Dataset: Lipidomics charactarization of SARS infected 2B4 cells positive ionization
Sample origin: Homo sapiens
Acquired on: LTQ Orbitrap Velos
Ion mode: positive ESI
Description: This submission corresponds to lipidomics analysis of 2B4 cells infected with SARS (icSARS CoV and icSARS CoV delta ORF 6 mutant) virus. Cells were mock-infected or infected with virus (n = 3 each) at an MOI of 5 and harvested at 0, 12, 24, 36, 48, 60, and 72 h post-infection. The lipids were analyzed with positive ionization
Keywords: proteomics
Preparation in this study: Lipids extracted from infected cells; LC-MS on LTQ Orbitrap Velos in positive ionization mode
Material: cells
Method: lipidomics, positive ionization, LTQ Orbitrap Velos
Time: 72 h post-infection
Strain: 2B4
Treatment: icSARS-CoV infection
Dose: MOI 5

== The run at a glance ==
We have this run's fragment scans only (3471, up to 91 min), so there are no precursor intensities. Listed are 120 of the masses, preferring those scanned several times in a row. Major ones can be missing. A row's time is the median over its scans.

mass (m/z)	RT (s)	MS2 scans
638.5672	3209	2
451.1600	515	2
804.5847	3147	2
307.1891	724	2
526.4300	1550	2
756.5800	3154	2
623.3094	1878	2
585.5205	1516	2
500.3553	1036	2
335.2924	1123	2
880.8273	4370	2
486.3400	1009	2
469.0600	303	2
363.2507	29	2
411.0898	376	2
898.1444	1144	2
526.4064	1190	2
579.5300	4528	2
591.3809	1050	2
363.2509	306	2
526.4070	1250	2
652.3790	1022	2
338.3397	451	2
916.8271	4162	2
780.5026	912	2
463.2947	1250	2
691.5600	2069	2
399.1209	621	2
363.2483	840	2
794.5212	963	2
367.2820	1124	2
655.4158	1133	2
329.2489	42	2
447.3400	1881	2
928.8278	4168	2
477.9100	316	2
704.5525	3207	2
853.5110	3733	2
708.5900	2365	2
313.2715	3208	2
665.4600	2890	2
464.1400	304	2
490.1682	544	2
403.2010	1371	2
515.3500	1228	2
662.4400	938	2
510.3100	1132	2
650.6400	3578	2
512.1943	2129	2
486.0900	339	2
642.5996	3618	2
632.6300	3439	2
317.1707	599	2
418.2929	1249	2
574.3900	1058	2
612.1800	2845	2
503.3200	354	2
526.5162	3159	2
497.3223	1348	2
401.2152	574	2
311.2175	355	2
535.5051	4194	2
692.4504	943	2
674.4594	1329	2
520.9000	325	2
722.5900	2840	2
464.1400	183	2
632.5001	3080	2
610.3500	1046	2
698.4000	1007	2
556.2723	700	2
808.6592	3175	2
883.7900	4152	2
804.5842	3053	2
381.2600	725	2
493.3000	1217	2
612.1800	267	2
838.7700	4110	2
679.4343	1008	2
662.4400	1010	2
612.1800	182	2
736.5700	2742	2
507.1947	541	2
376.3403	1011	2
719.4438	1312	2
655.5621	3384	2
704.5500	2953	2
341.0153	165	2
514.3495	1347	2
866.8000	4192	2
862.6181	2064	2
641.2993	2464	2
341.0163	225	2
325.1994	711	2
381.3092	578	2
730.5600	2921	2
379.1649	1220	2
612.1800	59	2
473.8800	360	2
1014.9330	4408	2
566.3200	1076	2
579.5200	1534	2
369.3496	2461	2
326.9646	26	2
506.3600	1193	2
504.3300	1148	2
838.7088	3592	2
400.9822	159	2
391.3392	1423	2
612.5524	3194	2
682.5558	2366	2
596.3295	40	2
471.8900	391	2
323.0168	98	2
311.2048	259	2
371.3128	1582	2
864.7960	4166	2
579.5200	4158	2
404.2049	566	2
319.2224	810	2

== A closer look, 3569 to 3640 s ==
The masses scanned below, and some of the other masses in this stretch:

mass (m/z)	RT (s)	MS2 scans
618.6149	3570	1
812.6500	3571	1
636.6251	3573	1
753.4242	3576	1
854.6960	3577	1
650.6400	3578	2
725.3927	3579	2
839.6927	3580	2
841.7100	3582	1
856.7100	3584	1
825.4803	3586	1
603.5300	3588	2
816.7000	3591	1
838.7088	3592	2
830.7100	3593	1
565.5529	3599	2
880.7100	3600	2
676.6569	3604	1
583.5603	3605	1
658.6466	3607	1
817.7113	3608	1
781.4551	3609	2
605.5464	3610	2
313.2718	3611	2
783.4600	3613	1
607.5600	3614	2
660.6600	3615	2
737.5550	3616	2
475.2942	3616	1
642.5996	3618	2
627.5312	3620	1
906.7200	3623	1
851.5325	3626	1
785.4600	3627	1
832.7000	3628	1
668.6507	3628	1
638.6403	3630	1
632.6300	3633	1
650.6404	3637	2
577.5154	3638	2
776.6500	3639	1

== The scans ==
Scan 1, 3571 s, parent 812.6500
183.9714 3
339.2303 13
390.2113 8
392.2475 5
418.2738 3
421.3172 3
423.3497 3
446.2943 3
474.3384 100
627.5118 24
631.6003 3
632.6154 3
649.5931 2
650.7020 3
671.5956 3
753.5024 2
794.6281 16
Ion formula probably C47H91NO7P+. A better scan would help confirm this.

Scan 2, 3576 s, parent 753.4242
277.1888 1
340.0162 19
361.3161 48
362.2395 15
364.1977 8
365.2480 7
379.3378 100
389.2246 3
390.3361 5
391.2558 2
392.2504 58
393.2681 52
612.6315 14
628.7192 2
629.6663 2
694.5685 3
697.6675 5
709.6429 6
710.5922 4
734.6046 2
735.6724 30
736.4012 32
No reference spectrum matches. Candidate ion formulas, none certain: C34H65N4O12S+, score 0.09.

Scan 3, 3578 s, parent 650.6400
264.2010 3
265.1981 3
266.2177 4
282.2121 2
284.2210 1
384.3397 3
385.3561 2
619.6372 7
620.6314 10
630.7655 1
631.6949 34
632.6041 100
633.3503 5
Ion formula probably C42H84NO3+. Estimated probability 0.65.
Peak assignments: 620.6314 = C41H82NO2+

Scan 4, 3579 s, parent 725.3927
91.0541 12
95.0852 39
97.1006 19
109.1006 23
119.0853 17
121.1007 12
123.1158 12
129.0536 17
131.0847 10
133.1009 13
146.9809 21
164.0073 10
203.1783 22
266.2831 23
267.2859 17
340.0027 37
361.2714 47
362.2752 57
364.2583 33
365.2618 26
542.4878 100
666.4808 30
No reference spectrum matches. No formula scored well. Fragments with one fitting formula: 133.1009 C10H13+, 131.0847 C10H11+, 123.1158 C9H15+, 121.1007 C9H13+, 119.0853 C9H11+, 109.1006 C8H13+, 97.1006 C7H13+, 95.0852 C7H11+, 91.0541 C7H7+.

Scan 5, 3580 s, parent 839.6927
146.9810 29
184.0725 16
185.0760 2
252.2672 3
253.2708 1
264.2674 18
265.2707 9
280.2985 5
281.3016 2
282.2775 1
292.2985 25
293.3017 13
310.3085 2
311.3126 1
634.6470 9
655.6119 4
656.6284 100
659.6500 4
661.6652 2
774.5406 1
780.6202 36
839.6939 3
Likely formula C47H97N2O6P ([M+Na]+, ion C47H97N2NaO6P+). Estimated probability 0.72. Class: Sphingolipids.
Peak assignments: 839.6939 = precursor; 780.6202 = C44H88NNaO6P+; 634.6470 = C42H84NO2+; 292.2985 = C20H38N+; 280.2985 = C19H38N+; 264.2674 = C18H34N+; 146.9810 = C2H5NaO4P+

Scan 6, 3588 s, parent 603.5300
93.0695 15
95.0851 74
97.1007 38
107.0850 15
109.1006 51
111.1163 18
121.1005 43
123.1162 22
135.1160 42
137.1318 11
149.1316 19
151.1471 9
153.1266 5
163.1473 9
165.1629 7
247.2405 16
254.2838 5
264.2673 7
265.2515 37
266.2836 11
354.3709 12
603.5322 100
Likely formula C39H72O5 ([M+H-H2O]+, ion C39H71O4+). Estimated probability 0.96. Class: Glycerolipids.
Peak assignments: 603.5322 = precursor; 265.2515 = C18H33O+; 247.2405 = C18H31+; 165.1629 = C12H21+; 163.1473 = C12H19+; 153.1266 = C10H17O+; 151.1471 = C11H19+; 149.1316 = C11H17+; 137.1318 = C10H17+; 135.1160 = C10H15+; 123.1162 = C9H15+; 121.1005 = C9H13+; 111.1163 = C8H15+; 109.1006 = C8H13+; 107.0850 = C8H11+; 97.1007 = C7H13+; 95.0851 = C7H11+; 93.0695 = C7H9+

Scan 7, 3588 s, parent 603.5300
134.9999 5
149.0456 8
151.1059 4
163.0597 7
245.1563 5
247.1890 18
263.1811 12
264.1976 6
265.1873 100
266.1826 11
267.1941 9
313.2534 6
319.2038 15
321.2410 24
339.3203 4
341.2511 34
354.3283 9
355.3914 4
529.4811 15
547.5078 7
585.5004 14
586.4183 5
The ion is C39H71O4+. A better scan would help confirm this.

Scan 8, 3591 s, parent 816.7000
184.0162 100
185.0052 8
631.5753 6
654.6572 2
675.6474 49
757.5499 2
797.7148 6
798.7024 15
Ion formula probably C47H96N2O6P+. The selected precursor is its M+1 isotope peak.

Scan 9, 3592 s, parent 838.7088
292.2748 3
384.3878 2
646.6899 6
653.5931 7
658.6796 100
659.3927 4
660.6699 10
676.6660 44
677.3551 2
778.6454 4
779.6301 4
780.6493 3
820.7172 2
The ion is C50H96NO8+. A better scan would help confirm this.

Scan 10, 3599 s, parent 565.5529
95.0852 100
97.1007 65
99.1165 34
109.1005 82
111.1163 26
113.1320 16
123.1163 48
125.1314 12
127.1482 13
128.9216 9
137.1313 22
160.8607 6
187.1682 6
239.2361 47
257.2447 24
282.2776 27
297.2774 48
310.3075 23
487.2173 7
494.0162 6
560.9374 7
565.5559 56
Ion formula probably C37H73O3+. Another ion of the same compound would help confirm this. Estimated probability 0.56.
Peak assignments: 565.5559 = precursor; 297.2774 = C19H37O2+; 239.2361 = C16H31O+; 187.1682 = C11H23O2+; 137.1313 = C10H17+; 127.1482 = C9H19+; 125.1314 = C9H17+; 123.1163 = C9H15+; 113.1320 = C8H17+; 111.1163 = C8H15+; 109.1005 = C8H13+; 99.1165 = C7H15+; 97.1007 = C7H13+; 95.0852 = C7H11+

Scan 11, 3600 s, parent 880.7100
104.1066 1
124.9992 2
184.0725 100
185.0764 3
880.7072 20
[M+H]+ of PC O-44:4, C52H98NO7P. Estimated probability 0.91.
Peak assignments: 880.7072 = precursor; 184.0725 = C5H15NO4P+

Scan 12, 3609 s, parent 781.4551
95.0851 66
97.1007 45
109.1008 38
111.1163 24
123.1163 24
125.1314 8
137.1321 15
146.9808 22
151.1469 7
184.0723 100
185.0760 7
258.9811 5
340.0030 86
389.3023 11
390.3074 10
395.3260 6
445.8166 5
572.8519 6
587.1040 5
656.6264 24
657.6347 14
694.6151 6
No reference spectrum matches. No formula scored well. Fragments with one fitting formula: 151.1469 C11H19+, 137.1321 C10H17+, 125.1314 C9H17+, 123.1163 C9H15+, 111.1163 C8H15+, 109.1008 C8H13+, 97.1007 C7H13+, 95.0851 C7H11+.

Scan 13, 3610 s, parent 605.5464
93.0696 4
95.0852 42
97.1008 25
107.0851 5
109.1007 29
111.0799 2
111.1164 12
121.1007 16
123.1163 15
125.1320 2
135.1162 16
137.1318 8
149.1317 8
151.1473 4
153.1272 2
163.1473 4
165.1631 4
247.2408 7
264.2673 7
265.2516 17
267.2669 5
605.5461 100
Likely formula C39H74O5 ([M+H-H2O]+, ion C39H73O4+). Estimated probability 0.95. Class: Glycerolipids.
Peak assignments: 605.5461 = precursor; 267.2669 = C18H35O+; 265.2516 = C18H33O+; 247.2408 = C18H31+; 165.1631 = C12H21+; 163.1473 = C12H19+; 153.1272 = C10H17O+; 151.1473 = C11H19+; 149.1317 = C11H17+; 137.1318 = C10H17+; 135.1162 = C10H15+; 125.1320 = C9H17+; 123.1163 = C9H15+; 121.1007 = C9H13+; 111.1164 = C8H15+; 109.1007 = C8H13+; 107.0851 = C8H11+; 97.1008 = C7H13+; 95.0852 = C7H11+; 93.0696 = C7H9+

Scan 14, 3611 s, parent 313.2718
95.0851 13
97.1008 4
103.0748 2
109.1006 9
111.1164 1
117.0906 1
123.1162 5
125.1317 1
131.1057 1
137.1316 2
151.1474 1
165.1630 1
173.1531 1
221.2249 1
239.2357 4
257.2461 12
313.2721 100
The ion is C19H37O3+. Estimated probability 1.00. Class: Glycerolipids.
Peak assignments: 313.2721 = precursor; 257.2461 = C16H33O2+; 239.2357 = C16H31O+; 221.2249 = C16H29+; 173.1531 = C10H21O2+; 165.1630 = C12H21+; 151.1474 = C11H19+; 137.1316 = C10H17+; 131.1057 = C7H15O2+; 125.1317 = C9H17+; 123.1162 = C9H15+; 117.0906 = C6H13O2+; 111.1164 = C8H15+; 109.1006 = C8H13+; 103.0748 = C5H11O2+; 97.1008 = C7H13+; 95.0851 = C7H11+

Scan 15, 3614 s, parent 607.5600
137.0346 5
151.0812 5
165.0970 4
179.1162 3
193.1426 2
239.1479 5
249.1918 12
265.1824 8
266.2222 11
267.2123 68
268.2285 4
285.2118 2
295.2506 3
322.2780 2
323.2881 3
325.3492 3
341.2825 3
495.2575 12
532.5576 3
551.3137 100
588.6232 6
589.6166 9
The ion is C39H75O4+. A better scan would help confirm this.

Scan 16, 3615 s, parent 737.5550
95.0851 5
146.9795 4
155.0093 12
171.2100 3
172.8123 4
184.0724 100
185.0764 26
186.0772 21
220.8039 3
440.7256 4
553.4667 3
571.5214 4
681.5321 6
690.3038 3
Probably SM 37:5;O2, C42H77N2O6P, as [M+H]+. Estimated probability 0.77.
Peak assignments: 681.5321 = C39H74N2O5P+; 184.0724 = C5H15NO4P+; 155.0093 = C3H8O5P+; 95.0851 = C7H11+

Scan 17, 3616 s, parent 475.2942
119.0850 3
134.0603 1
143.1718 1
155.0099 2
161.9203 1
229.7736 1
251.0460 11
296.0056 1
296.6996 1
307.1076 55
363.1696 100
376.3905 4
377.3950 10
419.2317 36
Likely formula C28H43O4P ([M+H]+, ion C28H44O4P+). Estimated probability 0.98. Class: Organic phosphoric acids and derivatives.
Structure candidates for C28H43O4P [M+H]+, most likely first: bis(2,4-ditert-butylphenyl) hydrogen phosphate, CC(C)(C)c1ccc(OP(=O)(O)Oc2ccc(C(C)(C)C)cc2C(C)(C)C)c(C(C)(C)C)c1: 0.35; none of these: 0.65
Peak assignments: 419.2317 = C24H36O4P+; 363.1696 = C20H28O4P+; 307.1076 = C16H20O4P+; 251.0460 = C12H12O4P+

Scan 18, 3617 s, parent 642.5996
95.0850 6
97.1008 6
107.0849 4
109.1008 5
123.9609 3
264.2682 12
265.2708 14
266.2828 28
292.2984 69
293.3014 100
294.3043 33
Ion formula probably C39H80NO5+.

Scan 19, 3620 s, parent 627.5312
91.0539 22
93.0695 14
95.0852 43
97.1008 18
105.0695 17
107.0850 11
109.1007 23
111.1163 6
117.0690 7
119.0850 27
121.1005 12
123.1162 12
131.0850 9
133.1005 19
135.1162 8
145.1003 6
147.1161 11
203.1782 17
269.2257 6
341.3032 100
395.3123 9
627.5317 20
Likely formula C41H72O5 ([M+H-H2O]+, ion C41H71O4+). Estimated probability 0.95. Class: Glycerolipids.
Peak assignments: 627.5317 = precursor; 395.3123 = C24H43O4+; 341.3032 = C21H41O3+; 269.2257 = C20H29+; 203.1782 = C15H23+; 147.1161 = C11H15+; 145.1003 = C11H13+; 135.1162 = C10H15+; 133.1005 = C10H13+; 131.0850 = C10H11+; 123.1162 = C9H15+; 121.1005 = C9H13+; 119.0850 = C9H11+; 117.0690 = C9H9+; 111.1163 = C8H15+; 109.1007 = C8H13+; 107.0850 = C8H11+; 105.0695 = C8H9+; 97.1008 = C7H13+; 95.0852 = C7H11+; 93.0695 = C7H9+; 91.0539 = C7H7+

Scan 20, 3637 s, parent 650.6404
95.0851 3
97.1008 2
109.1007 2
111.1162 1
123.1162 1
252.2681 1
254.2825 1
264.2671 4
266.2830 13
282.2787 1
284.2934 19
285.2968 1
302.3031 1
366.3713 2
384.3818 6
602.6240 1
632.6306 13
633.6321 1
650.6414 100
The ion is C42H84NO3+. Estimated probability 1.00. Class: Sphingolipids.
Peak assignments: 650.6414 = precursor; 632.6306 = C42H82NO2+; 384.3818 = C24H50NO2+; 366.3713 = C24H48NO+; 284.2934 = C18H38NO+; 282.2787 = C18H36NO+; 266.2830 = C18H36N+; 264.2671 = C18H34N+; 254.2825 = C17H36N+; 123.1162 = C9H15+; 111.1162 = C8H15+; 109.1007 = C8H13+; 97.1008 = C7H13+; 95.0851 = C7H11+

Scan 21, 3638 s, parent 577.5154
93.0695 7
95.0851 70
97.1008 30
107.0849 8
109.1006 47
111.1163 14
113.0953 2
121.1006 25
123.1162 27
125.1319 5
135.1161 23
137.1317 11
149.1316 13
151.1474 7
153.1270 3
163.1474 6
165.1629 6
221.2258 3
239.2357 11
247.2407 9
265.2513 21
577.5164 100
The ion is C37H69O4+. Estimated probability 1.00. Class: Glycerolipids.
Peak assignments: 577.5164 = precursor; 265.2513 = C18H33O+; 247.2407 = C18H31+; 239.2357 = C16H31O+; 221.2258 = C16H29+; 165.1629 = C12H21+; 163.1474 = C12H19+; 151.1474 = C11H19+; 149.1316 = C11H17+; 137.1317 = C10H17+; 135.1161 = C10H15+; 125.1319 = C9H17+; 123.1162 = C9H15+; 121.1006 = C9H13+; 111.1163 = C8H15+; 109.1006 = C8H13+; 107.0849 = C8H11+; 97.1008 = C7H13+; 95.0851 = C7H11+; 93.0695 = C7H9+

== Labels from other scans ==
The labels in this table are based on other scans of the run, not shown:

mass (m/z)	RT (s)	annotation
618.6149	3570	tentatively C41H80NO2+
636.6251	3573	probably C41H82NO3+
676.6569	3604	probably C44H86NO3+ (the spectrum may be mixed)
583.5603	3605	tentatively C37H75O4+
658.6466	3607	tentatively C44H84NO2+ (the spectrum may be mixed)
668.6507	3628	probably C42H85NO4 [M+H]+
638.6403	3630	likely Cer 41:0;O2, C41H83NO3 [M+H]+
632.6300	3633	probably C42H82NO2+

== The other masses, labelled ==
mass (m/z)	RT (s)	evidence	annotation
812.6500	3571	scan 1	tentatively C47H91NO7P+
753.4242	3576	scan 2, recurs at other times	unknown (perhaps background, or a peak's tail)
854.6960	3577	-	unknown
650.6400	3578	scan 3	tentatively C42H84NO3+
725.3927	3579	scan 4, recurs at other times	unknown (perhaps background, or a peak's tail)
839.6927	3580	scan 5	probably C47H97N2O6P [M+Na]+
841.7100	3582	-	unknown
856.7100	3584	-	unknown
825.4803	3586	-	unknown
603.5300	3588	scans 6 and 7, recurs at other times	probably C39H72O5 [M+H-H2O]+ (perhaps background, or a peak's tail)
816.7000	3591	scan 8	perhaps an isotope peak of C47H96N2O6P+
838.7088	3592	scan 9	probably C50H96NO8+
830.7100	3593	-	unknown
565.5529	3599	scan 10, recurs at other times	tentatively C37H73O3+ (perhaps background, or a peak's tail)
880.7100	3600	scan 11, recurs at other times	PC O-44:4, C52H98NO7P [M+H]+ (perhaps background, or a peak's tail)
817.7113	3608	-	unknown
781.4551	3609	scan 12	unknown
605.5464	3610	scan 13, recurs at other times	probably C39H74O5 [M+H-H2O]+ (perhaps background, or a peak's tail)
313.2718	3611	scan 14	C19H37O3+
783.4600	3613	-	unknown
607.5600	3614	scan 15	probably C39H75O4+
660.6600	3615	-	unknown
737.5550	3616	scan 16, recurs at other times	likely SM 37:5;O2, C42H77N2O6P [M+H]+ (perhaps background, or a peak's tail)
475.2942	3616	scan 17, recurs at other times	probably C28H43O4P [M+H]+ (perhaps background, or a peak's tail)
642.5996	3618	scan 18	tentatively C39H80NO5+
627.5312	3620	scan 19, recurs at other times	probably C41H72O5 [M+H-H2O]+ (perhaps background, or a peak's tail)
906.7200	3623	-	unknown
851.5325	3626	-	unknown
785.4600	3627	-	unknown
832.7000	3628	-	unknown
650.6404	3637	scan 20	C42H84NO3+
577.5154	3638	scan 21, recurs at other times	C37H69O4+ (perhaps background, or a peak's tail)
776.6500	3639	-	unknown